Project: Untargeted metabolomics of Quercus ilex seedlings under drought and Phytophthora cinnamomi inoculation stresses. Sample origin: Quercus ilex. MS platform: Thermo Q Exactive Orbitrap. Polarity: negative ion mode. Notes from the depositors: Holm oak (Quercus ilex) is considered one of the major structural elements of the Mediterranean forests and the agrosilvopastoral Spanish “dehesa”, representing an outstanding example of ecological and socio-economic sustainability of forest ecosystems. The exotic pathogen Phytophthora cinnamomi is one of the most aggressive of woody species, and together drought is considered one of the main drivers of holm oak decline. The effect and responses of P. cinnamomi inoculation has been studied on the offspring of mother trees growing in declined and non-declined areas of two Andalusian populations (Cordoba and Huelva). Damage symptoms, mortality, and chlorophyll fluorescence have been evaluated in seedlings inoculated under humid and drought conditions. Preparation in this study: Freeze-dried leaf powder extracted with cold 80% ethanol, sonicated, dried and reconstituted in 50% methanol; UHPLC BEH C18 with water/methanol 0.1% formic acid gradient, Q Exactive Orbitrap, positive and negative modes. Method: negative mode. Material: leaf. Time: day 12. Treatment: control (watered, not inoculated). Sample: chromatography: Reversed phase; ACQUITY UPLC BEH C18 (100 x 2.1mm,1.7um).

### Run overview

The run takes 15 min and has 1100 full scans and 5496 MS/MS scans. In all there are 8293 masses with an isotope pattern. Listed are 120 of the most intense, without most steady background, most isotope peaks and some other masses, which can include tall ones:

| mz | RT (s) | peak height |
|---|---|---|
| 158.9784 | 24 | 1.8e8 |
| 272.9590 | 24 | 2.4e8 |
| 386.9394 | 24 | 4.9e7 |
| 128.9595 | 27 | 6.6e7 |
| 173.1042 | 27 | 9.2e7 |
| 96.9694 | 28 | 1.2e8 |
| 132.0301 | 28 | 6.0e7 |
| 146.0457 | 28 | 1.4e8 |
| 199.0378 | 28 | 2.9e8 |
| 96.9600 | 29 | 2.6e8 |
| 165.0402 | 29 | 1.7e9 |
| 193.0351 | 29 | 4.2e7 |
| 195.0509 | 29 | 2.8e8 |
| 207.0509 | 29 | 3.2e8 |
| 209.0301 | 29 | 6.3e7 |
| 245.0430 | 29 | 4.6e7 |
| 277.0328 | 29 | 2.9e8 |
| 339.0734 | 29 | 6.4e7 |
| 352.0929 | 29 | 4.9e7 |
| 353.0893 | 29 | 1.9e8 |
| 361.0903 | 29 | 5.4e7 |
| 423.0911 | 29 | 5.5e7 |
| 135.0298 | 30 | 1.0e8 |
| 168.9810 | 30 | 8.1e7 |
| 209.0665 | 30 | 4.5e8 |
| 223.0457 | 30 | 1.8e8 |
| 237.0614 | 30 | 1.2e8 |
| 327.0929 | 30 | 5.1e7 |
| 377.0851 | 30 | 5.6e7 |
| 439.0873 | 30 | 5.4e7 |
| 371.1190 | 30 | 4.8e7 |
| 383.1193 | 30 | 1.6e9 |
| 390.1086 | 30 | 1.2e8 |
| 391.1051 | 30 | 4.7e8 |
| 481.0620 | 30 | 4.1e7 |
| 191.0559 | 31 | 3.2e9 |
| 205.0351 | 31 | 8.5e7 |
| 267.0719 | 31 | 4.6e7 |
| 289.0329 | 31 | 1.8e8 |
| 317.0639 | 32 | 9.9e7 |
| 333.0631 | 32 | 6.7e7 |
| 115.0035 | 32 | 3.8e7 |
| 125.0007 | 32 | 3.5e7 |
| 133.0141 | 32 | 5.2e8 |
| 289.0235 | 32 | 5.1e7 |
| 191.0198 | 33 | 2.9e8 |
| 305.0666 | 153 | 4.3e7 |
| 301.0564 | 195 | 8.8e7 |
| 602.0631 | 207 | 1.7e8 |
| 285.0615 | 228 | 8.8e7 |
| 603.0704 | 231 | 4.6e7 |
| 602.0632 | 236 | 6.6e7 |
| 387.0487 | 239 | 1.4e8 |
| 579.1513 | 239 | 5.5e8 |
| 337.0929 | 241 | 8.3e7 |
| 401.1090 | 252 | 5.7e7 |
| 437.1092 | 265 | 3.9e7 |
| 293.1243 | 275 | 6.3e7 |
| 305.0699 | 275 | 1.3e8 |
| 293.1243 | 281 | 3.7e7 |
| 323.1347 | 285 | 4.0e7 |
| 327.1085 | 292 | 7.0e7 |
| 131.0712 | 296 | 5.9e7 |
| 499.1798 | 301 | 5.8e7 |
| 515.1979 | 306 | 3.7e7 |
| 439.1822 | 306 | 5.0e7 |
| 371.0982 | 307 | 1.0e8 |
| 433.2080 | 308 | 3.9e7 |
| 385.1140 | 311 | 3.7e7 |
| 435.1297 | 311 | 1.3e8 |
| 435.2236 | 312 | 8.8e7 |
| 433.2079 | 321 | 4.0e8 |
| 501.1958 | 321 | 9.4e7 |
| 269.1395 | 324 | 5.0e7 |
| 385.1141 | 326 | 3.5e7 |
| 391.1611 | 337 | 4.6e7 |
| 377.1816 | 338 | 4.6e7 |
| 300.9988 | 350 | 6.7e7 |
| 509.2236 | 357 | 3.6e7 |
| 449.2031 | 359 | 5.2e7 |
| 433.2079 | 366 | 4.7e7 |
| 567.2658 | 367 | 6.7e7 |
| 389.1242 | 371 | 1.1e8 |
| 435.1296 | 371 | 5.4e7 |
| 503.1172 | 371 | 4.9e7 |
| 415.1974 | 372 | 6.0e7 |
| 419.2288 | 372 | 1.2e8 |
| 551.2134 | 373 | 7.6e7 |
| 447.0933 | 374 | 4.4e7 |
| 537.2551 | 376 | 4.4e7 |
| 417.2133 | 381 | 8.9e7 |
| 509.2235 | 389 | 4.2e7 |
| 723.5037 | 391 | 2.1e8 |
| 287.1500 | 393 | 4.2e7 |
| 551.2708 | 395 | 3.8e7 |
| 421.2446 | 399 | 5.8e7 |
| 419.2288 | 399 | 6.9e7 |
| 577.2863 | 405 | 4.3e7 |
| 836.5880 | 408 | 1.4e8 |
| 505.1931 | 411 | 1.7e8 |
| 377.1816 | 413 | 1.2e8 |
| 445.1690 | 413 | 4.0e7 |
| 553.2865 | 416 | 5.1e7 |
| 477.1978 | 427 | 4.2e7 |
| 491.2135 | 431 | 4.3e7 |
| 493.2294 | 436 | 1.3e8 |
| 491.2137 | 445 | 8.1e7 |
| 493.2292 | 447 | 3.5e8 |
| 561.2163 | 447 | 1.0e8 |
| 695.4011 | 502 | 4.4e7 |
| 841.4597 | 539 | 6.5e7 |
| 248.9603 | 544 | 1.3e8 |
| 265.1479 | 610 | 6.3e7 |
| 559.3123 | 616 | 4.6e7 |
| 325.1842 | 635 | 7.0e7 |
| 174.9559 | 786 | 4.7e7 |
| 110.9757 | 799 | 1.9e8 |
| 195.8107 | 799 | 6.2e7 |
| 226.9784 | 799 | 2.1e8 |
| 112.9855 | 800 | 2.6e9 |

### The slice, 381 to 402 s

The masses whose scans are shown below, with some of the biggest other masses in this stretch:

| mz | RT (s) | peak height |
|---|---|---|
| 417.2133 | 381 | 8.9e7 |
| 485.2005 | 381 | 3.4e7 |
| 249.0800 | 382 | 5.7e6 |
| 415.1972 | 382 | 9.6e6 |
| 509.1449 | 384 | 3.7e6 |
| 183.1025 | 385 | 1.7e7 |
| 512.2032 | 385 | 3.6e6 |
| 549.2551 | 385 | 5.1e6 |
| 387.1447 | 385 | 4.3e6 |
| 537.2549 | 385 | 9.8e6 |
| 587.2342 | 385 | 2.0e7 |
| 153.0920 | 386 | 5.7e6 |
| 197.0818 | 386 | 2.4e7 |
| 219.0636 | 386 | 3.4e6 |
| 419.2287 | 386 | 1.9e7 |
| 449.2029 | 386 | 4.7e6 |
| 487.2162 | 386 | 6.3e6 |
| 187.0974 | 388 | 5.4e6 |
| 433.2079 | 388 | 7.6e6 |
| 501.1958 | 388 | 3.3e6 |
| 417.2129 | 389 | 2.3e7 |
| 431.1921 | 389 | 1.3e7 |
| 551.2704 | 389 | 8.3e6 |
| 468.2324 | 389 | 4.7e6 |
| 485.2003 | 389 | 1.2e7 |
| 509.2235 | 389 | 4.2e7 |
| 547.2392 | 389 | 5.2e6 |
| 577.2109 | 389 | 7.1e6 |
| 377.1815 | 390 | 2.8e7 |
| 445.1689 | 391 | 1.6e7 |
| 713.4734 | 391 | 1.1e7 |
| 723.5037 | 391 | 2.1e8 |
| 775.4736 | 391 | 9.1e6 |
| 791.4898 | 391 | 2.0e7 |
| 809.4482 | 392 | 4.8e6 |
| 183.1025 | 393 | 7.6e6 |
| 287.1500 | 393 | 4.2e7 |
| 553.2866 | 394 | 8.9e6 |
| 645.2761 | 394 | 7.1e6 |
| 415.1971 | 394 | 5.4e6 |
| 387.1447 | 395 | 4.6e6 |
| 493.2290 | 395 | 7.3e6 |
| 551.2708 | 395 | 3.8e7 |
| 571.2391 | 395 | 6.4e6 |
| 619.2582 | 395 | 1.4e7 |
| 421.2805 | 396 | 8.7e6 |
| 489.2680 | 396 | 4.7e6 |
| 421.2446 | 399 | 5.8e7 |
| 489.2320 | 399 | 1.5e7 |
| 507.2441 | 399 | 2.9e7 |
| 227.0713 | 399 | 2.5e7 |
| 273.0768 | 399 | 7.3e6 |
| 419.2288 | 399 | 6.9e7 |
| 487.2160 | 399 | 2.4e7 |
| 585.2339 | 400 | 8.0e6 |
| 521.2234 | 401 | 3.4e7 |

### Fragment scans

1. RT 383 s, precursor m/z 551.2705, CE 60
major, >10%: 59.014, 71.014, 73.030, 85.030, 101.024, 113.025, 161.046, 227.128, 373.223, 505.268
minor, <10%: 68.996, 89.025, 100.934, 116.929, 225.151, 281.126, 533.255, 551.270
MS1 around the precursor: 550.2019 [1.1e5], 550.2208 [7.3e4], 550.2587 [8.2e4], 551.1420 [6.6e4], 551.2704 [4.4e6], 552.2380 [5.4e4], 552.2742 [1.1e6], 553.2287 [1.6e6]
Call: Ion formula C25H43O13-; adduct and structure open. Confidence 1.00.
Assigned peaks:
  59.014 C2H3O2-
  71.014 C3H3O2-
  73.030 C3H5O2-
  85.030 C4H5O2-
  89.025 C3H5O3-
  101.024 C4H5O3-
  113.025 C5H5O3-
  161.046 C6H9O5-
  225.151 C13H21O3-
  227.128 C12H19O4-
  373.223 C19H33O7-
  551.270 precursor

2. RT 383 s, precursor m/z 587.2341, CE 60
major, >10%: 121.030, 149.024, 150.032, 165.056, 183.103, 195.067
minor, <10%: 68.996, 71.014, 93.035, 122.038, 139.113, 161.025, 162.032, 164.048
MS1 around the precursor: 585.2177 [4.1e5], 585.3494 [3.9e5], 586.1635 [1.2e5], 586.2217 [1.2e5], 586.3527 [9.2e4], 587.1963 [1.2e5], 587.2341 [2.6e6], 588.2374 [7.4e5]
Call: C27H39O14-; most likely C26H38O12 as [M+HCOO]-. No structure assigned. Confidence 0.99.
Assigned peaks:
  71.014 C3H3O2-
  121.030 C7H5O2-
  139.113 C9H15O-
  149.024 C8H5O3-
  150.032 C8H6O3-•
  165.056 C9H9O3-
  183.103 C10H15O3-
  195.067 C10H11O4-
Possible structures for C26H38O12 [M+HCOO]- (probability):
  C=CC(C)(O)CCC=C(C)C(=O)OCC1OC(OCC(O)C(O)c2ccc(O)c(OC)c2)C(O)C(O)C1O, p=0.10
  C=CC(C)(O)CCC=C(C)C(=O)OCC1OC(Oc2ccc(C(O)C(O)CO)cc2OC)C(O)C(O)C1O (in silico), p=0.05
  not listed, p=0.85

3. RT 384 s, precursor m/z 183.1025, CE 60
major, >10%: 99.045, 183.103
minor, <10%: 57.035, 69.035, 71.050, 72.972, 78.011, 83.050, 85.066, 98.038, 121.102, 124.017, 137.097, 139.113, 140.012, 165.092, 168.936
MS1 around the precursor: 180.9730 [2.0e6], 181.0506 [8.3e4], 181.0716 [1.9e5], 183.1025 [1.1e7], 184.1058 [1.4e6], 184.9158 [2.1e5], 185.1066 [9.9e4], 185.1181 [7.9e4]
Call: Appears at about the same time as scan 2, whose fragments include this mass, so it may be a piece broken off in the ion source. Going by this scan only: Ion formula C10H15O3-; adduct and structure open. Confidence 1.00.
Assigned peaks:
  57.035 C3H5O-
  69.035 C4H5O-
  71.050 C4H7O-
  83.050 C5H7O-
  85.066 C5H9O-
  99.045 C5H7O2-
  121.102 C9H13-
  137.097 C9H13O-
  139.113 C9H15O-
  165.092 C10H13O2-
  183.103 precursor

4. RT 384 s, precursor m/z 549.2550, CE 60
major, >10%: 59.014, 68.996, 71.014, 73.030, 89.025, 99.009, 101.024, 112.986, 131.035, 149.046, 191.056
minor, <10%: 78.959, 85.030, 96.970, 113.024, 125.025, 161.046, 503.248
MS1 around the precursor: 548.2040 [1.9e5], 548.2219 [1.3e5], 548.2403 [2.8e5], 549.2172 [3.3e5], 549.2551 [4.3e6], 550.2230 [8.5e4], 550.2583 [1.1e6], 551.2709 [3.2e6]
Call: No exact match. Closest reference: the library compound, CC(C)=CCCC(C)=CCOC1OC(COC2OCC(O)(CO)C2O)C(O)C(O)C1O ([M+HCOO]- 493.2291), shifted by +56.0262 (+C3H4O). That gives C24H40O11 ([M+HCOO]-). Treat the relationship as a lead only.
Assigned peaks:
  59.014 C2H3O2-
  71.014 C3H3O2-
  73.030 C3H5O2-
  85.030 C4H5O2-
  89.025 C3H5O3-
  99.009 C4H3O3-
  101.024 C4H5O3-
  113.024 C5H5O3-
  125.025 C6H5O3-
  131.035 C5H7O4-
  149.046 C5H9O5-
  161.046 C6H9O5-
  191.056 C7H11O6-

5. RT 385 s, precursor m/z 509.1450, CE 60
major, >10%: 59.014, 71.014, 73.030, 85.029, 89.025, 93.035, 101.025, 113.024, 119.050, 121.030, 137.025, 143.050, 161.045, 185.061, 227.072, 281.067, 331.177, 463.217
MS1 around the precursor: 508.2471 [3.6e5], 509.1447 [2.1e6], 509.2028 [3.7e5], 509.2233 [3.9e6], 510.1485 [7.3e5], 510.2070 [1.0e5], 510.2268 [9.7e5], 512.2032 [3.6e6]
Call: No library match. Formula candidates: C27H25O10-, score 0.88. The first would be C27H26O10 as [M-H]-. Under C27H25O10-: assigned product ions: 281.067 C13H13O7-, 227.072 C14H11O3-, 185.061 C12H9O2-, 161.045 C6H9O5-, 143.050 C10H7O-, 137.025 C7H5O3-, 121.030 C7H5O2-, 119.050 C8H7O-, 113.024 C5H5O3-, 101.025 C4H5O3-, 93.035 C6H5O-, 89.025 C3H5O3-, 85.029 C4H5O2-, 73.030 C3H5O2-, 71.014 C3H3O2-, 59.014 C2H3O2-. The spectrum may be mixed.

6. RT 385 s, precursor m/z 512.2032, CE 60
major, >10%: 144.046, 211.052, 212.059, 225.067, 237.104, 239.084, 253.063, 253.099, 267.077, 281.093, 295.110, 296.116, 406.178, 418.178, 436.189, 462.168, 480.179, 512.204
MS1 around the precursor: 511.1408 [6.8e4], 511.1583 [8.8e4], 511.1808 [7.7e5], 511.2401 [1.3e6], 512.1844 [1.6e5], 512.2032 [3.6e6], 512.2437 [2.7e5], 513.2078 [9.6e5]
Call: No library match. No confident formula. Mass differences fit CH4O to 480.179.

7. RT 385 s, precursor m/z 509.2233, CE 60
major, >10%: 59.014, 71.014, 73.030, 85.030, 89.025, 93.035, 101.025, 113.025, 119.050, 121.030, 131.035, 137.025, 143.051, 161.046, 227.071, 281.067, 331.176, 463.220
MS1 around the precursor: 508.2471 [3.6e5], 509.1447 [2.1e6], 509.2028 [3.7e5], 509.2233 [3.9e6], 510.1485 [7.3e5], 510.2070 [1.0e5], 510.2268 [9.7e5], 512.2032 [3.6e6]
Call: Ion formula C22H37O13-; adduct and structure open. Confidence 1.00.
Assigned peaks:
  59.014 C2H3O2-
  71.014 C3H3O2-
  73.030 C3H5O2-
  85.030 C4H5O2-
  89.025 C3H5O3-
  93.035 C6H5O-
  101.025 C4H5O3-
  113.025 C5H5O3-
  119.050 C8H7O-
  121.030 C7H5O2-
  131.035 C5H7O4-
  137.025 C7H5O3-
  143.051 C10H7O-
  161.046 C6H9O5-
  227.071 C14H11O3-
  331.176 C16H27O7-
  463.220 C21H35O11-

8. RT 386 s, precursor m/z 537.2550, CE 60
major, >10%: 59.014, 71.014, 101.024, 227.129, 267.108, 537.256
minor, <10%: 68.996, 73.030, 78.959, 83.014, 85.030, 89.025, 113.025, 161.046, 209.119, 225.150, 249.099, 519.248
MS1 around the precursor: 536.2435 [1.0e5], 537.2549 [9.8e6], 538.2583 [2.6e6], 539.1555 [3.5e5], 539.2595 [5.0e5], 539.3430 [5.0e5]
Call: Ion formula C24H41O13-; adduct and structure open. Confidence 1.00.
Assigned peaks:
  59.014 C2H3O2-
  71.014 C3H3O2-
  73.030 C3H5O2-
  85.030 C4H5O2-
  89.025 C3H5O3-
  101.024 C4H5O3-
  161.046 C6H9O5-
  209.119 C12H17O3-
  225.150 C13H21O3-
  227.129 C12H19O4-
  249.099 C10H17O7-
  267.108 C10H19O8-
  537.256 precursor

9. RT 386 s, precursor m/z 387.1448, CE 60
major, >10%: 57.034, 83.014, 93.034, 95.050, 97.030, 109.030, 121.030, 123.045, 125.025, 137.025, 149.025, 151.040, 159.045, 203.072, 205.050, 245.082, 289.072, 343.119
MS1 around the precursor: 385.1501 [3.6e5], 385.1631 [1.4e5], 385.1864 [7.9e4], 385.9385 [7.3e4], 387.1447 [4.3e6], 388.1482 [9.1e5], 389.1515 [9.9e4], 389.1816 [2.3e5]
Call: C21H23O7-; most likely C21H24O7 as [M-H]-. No structure assigned. Confidence 0.98.
Assigned peaks:
  57.034 C3H5O-
  83.014 C4H3O2-
  93.034 C6H5O-
  95.050 C6H7O-
  97.030 C5H5O2-
  109.030 C6H5O2-
  121.030 C7H5O2-
  123.045 C7H7O2-
  125.025 C6H5O3-
  137.025 C7H5O3-
  149.025 C8H5O3-
  151.040 C8H7O3-
  159.045 C10H7O2-
  203.072 C12H11O3-
  205.050 C11H9O4-
  245.082 C14H13O4-
  289.072 C15H13O6-
  343.119 C19H19O6-

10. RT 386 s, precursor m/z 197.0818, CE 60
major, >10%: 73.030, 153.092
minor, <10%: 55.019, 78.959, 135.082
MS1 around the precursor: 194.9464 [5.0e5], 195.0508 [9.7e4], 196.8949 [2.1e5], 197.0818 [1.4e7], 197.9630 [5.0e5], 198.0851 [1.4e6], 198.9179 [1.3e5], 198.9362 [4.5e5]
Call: C10H13O4-; most likely C10H14O4 as [M-H]-. No structure assigned. Confidence 0.98.
Assigned peaks:
  73.030 C3H5O2-
  135.082 C9H11O-
  153.092 C9H13O2-

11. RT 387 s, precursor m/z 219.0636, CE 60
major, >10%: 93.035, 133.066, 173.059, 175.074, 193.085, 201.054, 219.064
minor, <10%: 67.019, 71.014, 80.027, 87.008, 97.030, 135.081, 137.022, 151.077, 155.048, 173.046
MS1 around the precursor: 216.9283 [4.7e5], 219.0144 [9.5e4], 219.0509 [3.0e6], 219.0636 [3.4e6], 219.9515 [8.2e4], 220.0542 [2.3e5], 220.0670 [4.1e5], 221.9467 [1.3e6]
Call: Comes out with scan 10, and the two masses fit one molecule, C10H14O4, as [M-H]- there and [M+Na-2H]- here. That would make the ion C10H12NaO4-.
Assigned peaks:
  67.019 C4H3O-
  93.035 C6H5O-
  97.030 C5H5O2-
  133.066 C9H9O-
  135.081 C9H11O-
  151.077 C9H11O2-
  155.048 C9H8NaO-
  173.059 C9H10NaO2-
  175.074 C9H12NaO2-
  201.054 C10H10NaO3-
  219.064 precursor

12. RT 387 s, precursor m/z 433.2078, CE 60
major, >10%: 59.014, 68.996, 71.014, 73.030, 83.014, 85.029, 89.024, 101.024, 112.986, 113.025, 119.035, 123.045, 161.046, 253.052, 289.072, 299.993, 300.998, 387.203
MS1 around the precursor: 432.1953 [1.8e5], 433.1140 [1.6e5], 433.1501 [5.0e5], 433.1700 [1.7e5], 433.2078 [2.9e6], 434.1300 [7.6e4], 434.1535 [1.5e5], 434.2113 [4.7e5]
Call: Ion formula C20H33O10-; adduct and structure open. Confidence 0.99.
Assigned peaks:
  59.014 C2H3O2-
  71.014 C3H3O2-
  73.030 C3H5O2-
  83.014 C4H3O2-
  85.029 C4H5O2-
  89.024 C3H5O3-
  101.024 C4H5O3-
  113.025 C5H5O3-
  119.035 C4H7O4-
  123.045 C7H7O2-
  161.046 C6H9O5-
  387.203 C19H31O8-

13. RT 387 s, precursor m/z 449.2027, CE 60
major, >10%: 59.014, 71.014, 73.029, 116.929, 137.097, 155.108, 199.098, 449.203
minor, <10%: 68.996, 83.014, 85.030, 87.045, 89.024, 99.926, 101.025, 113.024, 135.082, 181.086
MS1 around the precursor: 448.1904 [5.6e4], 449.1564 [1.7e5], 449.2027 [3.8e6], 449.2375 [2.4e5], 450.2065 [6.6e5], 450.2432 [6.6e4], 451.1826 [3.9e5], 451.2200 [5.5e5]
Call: Ion formula probably C20H33O11-. Confidence 0.88.
Assigned peaks:
  59.014 C2H3O2-
  71.014 C3H3O2-
  73.029 C3H5O2-
  83.014 C4H3O2-
  85.030 C4H5O2-
  87.045 C4H7O2-
  89.024 C3H5O3-
  101.025 C4H5O3-
  113.024 C5H5O3-
  135.082 C9H11O-
  137.097 C9H13O-
  155.108 C9H15O2-
  181.086 C10H13O3-
  199.098 C10H15O4-
  449.203 precursor

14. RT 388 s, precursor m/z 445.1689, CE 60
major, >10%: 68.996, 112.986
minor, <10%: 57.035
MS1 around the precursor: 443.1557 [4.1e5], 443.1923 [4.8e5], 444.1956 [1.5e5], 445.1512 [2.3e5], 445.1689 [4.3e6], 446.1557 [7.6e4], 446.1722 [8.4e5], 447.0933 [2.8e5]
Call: Ion formula C18H30NaO11-; adduct and structure open. This ion alone may not settle the call. Confidence 0.97.
Assigned peaks:
  68.996 CH2NaO2-
  112.986 C2H2NaO4-

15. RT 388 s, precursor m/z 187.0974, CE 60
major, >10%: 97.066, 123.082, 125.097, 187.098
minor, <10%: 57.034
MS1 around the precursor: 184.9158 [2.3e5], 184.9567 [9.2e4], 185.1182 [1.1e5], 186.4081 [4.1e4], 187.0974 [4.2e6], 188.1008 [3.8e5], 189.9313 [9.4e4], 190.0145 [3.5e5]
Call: Level 2: Azelaic acid | C9H16O4 | [M-H]- | O=C(O)CCCCCCCC(=O)O In shorthand, FA 9:1;O2. Stereochemistry is not determined.
Assigned peaks:
  57.034 C3H5O-
  97.066 C6H9O-
  123.082 C8H11O-
  125.097 C8H13O-
  187.098 precursor

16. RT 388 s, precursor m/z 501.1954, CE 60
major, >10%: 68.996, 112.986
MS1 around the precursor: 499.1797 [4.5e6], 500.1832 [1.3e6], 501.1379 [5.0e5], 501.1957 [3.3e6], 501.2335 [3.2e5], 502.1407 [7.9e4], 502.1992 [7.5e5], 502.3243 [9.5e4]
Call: Ion formula C21H34NaO12-; adduct and structure open. This ion alone may not settle the call. Confidence 0.94.
Assigned peaks:
  68.996 CH2NaO2-
  112.986 C2H2NaO4-

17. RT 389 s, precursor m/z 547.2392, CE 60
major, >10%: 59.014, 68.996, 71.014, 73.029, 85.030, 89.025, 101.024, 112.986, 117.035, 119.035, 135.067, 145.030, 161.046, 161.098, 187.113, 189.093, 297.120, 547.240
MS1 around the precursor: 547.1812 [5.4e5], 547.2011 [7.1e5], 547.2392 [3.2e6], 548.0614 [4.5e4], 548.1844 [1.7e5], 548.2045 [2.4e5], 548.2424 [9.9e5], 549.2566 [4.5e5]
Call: Ion formula C25H39O13-; adduct and structure open. Confidence 0.98.
Assigned peaks:
  59.014 C2H3O2-
  71.014 C3H3O2-
  73.029 C3H5O2-
  85.030 C4H5O2-
  89.025 C3H5O3-
  101.024 C4H5O3-
  117.035 C8H5O-
  119.035 C4H7O4-
  135.067 C5H11O4-
  145.030 C9H5O2-
  161.046 C6H9O5-
  161.098 C11H13O-
  187.113 C13H15O-
  189.093 C12H13O2-
  297.120 C11H21O9-
  547.240 precursor

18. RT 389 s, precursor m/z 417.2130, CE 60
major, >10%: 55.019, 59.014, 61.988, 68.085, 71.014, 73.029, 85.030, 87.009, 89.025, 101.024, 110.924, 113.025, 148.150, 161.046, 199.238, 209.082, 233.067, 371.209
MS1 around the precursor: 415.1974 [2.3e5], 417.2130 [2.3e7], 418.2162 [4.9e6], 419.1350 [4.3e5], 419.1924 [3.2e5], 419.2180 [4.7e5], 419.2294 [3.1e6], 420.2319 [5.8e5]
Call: Ion formula C20H33O9-; adduct and structure open. Confidence 0.98.
Assigned peaks:
  55.019 C3H3O-
  59.014 C2H3O2-
  71.014 C3H3O2-
  73.029 C3H5O2-
  85.030 C4H5O2-
  87.009 C3H3O3-
  89.025 C3H5O3-
  101.024 C4H5O3-
  113.025 C5H5O3-
  161.046 C6H9O5-
  209.082 C11H13O4-
  233.067 C9H13O7-
  371.209 C19H31O7-

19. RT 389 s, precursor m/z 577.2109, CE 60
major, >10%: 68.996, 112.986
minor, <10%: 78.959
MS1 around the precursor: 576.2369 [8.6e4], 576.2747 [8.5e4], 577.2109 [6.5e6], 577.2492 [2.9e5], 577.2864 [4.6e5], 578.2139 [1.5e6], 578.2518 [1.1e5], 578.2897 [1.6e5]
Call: Elutes with scan 7, and the two masses fit one molecule, C21H36O11, as [M+HCOO]- there and [M+HCOO+HCOONa]- here. That would make the ion C23H38NaO15-.
Assigned peaks:
  68.996 CH2NaO2-
  112.986 C2H2NaO4-

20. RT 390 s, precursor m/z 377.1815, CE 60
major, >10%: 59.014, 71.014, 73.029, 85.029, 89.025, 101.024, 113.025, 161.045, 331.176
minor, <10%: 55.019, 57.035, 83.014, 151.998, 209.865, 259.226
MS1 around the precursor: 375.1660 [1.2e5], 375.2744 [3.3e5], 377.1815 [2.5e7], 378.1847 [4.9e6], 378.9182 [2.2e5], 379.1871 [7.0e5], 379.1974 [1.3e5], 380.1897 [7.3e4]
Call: Ion formula C17H29O9-; adduct and structure open. Confidence 1.00.
Assigned peaks:
  55.019 C3H3O-
  57.035 C3H5O-
  59.014 C2H3O2-
  71.014 C3H3O2-
  73.029 C3H5O2-
  83.014 C4H3O2-
  85.029 C4H5O2-
  89.025 C3H5O3-
  101.024 C4H5O3-
  113.025 C5H5O3-
  161.045 C6H9O5-
  331.176 C16H27O7-

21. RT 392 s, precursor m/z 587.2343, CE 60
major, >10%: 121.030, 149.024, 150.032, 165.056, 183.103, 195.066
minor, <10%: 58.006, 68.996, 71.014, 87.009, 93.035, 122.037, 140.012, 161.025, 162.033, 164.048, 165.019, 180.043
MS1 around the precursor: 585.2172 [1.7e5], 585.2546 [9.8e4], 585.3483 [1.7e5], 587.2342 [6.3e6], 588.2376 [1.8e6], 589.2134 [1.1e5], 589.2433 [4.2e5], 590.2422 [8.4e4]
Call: Ion formula C27H39O14-; adduct and structure open. Confidence 1.00.
Assigned peaks:
  93.035 C6H5O-
  121.030 C7H5O2-
  149.024 C8H5O3-
  150.032 C8H6O3-•
  161.025 C9H5O3-
  165.056 C9H9O3-
  183.103 C10H15O3-
  195.066 C10H11O4-

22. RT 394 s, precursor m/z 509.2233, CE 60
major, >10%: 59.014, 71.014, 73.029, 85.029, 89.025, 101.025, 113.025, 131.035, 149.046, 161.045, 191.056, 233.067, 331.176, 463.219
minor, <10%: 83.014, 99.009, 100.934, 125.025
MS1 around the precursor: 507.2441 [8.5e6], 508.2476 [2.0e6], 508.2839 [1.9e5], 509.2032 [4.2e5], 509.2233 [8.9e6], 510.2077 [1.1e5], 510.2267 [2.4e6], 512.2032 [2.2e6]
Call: Ion formula C22H37O13-; adduct and structure open. Confidence 1.00.
Assigned peaks:
  59.014 C2H3O2-
  71.014 C3H3O2-
  73.029 C3H5O2-
  83.014 C4H3O2-
  85.029 C4H5O2-
  89.025 C3H5O3-
  99.009 C4H3O3-
  101.025 C4H5O3-
  113.025 C5H5O3-
  125.025 C6H5O3-
  131.035 C5H7O4-
  149.046 C5H9O5-
  161.045 C6H9O5-
  191.056 C7H11O6-
  233.067 C9H13O7-
  331.176 C16H27O7-
  463.219 C21H35O11-

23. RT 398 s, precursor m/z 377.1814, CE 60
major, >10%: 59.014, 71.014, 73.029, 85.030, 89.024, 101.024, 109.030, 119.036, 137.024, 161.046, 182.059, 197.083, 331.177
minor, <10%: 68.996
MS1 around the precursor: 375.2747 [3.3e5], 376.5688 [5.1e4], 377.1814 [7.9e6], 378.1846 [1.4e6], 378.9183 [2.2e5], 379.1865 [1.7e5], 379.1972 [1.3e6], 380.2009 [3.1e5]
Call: Ion formula C17H29O9-; adduct and structure open. Confidence 0.99.
Assigned peaks:
  59.014 C2H3O2-
  71.014 C3H3O2-
  73.029 C3H5O2-
  85.030 C4H5O2-
  89.024 C3H5O3-
  101.024 C4H5O3-
  109.030 C6H5O2-
  119.036 C4H7O4-
  137.024 C7H5O3-
  161.046 C6H9O5-
  182.059 C9H10O4-•
  197.083 C10H13O4-
  331.177 C16H27O7-

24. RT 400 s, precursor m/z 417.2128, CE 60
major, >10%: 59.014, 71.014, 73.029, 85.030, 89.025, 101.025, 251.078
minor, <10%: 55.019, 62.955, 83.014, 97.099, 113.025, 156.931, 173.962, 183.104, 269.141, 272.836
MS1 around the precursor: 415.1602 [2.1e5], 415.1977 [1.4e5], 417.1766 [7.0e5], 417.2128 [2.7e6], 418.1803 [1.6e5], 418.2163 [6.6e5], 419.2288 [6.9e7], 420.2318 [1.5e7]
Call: Ion formula C20H33O9-; adduct and structure open. Confidence 0.90.
Assigned peaks:
  55.019 C3H3O-
  59.014 C2H3O2-
  71.014 C3H3O2-
  73.029 C3H5O2-
  83.014 C4H3O2-
  85.030 C4H5O2-
  89.025 C3H5O3-
  101.025 C4H5O3-
  113.025 C5H5O3-
  251.078 C9H15O8-

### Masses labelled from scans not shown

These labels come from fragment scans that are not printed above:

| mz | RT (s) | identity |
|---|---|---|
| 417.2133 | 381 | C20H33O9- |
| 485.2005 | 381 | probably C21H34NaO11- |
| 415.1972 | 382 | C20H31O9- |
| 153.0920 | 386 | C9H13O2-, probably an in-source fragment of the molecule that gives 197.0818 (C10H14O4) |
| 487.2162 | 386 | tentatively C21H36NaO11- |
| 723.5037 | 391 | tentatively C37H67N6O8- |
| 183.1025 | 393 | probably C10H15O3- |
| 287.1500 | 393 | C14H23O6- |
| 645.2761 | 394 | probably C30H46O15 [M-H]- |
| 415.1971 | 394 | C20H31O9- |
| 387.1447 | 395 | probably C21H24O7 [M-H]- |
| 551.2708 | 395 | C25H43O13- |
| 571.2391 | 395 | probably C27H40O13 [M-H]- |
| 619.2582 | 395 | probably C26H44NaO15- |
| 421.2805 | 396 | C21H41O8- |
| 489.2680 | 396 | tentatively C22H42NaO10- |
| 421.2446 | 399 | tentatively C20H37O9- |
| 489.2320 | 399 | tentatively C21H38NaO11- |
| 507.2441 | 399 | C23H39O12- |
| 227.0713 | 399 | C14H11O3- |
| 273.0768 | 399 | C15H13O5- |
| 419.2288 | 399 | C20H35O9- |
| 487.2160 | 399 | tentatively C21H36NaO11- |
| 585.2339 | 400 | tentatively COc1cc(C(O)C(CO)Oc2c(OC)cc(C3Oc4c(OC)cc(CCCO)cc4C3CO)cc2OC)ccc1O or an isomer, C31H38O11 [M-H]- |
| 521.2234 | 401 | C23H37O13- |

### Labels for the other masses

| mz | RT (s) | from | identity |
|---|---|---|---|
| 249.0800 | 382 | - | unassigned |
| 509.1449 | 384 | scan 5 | unassigned |
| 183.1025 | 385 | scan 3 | C10H15O3- |
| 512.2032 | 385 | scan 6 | unassigned |
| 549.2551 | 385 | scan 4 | probably C24H40O11 [M+HCOO]- |
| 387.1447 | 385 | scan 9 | probably C21H24O7 [M-H]- |
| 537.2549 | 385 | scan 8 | C24H41O13- |
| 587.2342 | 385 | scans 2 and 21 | probably C26H38O12 [M+HCOO]- |
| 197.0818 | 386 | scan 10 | probably C10H14O4 [M-H]- |
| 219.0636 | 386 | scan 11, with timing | probably [M+Na-2H]- of the molecule that gives 197.0818 (C10H14O4) |
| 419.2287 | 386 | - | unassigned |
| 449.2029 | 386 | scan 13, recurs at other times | tentatively C20H33O11- (perhaps background, or a peak's tail) |
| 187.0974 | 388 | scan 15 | putatively Azelaic acid, C9H16O4 [M-H]- |
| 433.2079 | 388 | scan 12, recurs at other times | C20H33O10- (perhaps background, or a peak's tail) |
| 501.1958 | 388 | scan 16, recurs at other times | probably C21H34NaO12- (perhaps background, or a peak's tail) |
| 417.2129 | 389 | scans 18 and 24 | C20H33O9- |
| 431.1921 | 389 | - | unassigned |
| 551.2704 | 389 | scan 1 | C25H43O13- |
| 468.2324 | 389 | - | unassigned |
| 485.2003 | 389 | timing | probably [M+Na-2H]- of the molecule that gives 509.2235 (C21H36O11) |
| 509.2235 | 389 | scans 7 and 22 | C22H37O13-, which with 485.2003 and 577.2109 fits [M+HCOO]- of C21H36O11 |
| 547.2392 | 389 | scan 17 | C25H39O13- |
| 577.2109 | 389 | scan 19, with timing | probably [M+HCOO+HCOONa]- of the molecule that gives 509.2235 (C21H36O11) |
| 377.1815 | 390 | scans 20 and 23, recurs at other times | C17H29O9- (perhaps background, or a peak's tail) |
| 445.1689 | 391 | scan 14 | probably C18H30NaO11- |
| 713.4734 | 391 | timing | probably [M+Cl]- of the molecule that gives 723.5037 (tentatively C36H66N6O6) |
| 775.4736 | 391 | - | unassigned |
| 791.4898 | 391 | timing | probably [M+HCOO+HCOONa]- of the molecule that gives 723.5037 (tentatively C36H66N6O6) |
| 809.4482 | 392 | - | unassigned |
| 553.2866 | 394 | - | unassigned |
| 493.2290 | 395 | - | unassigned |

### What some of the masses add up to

- At 386 s, 3 masses probably come from one molecule, C10H14O4: 197.0818 [M-H]-, 219.0636 [M+Na-2H]- and 153.0920 fragment.
- At 389 s, 3 masses probably come from one molecule, C21H36O11: 509.2235 [M+HCOO]-, 485.2003 [M+Na-2H]- and 577.2109 [M+HCOO+HCOONa]-.
- At 391 s, 3 masses probably come from one molecule, C36H66N6O6: 723.5037 [M+HCOO]-, 713.4734 [M+Cl]- and 791.4898 [M+HCOO+HCOONa]-.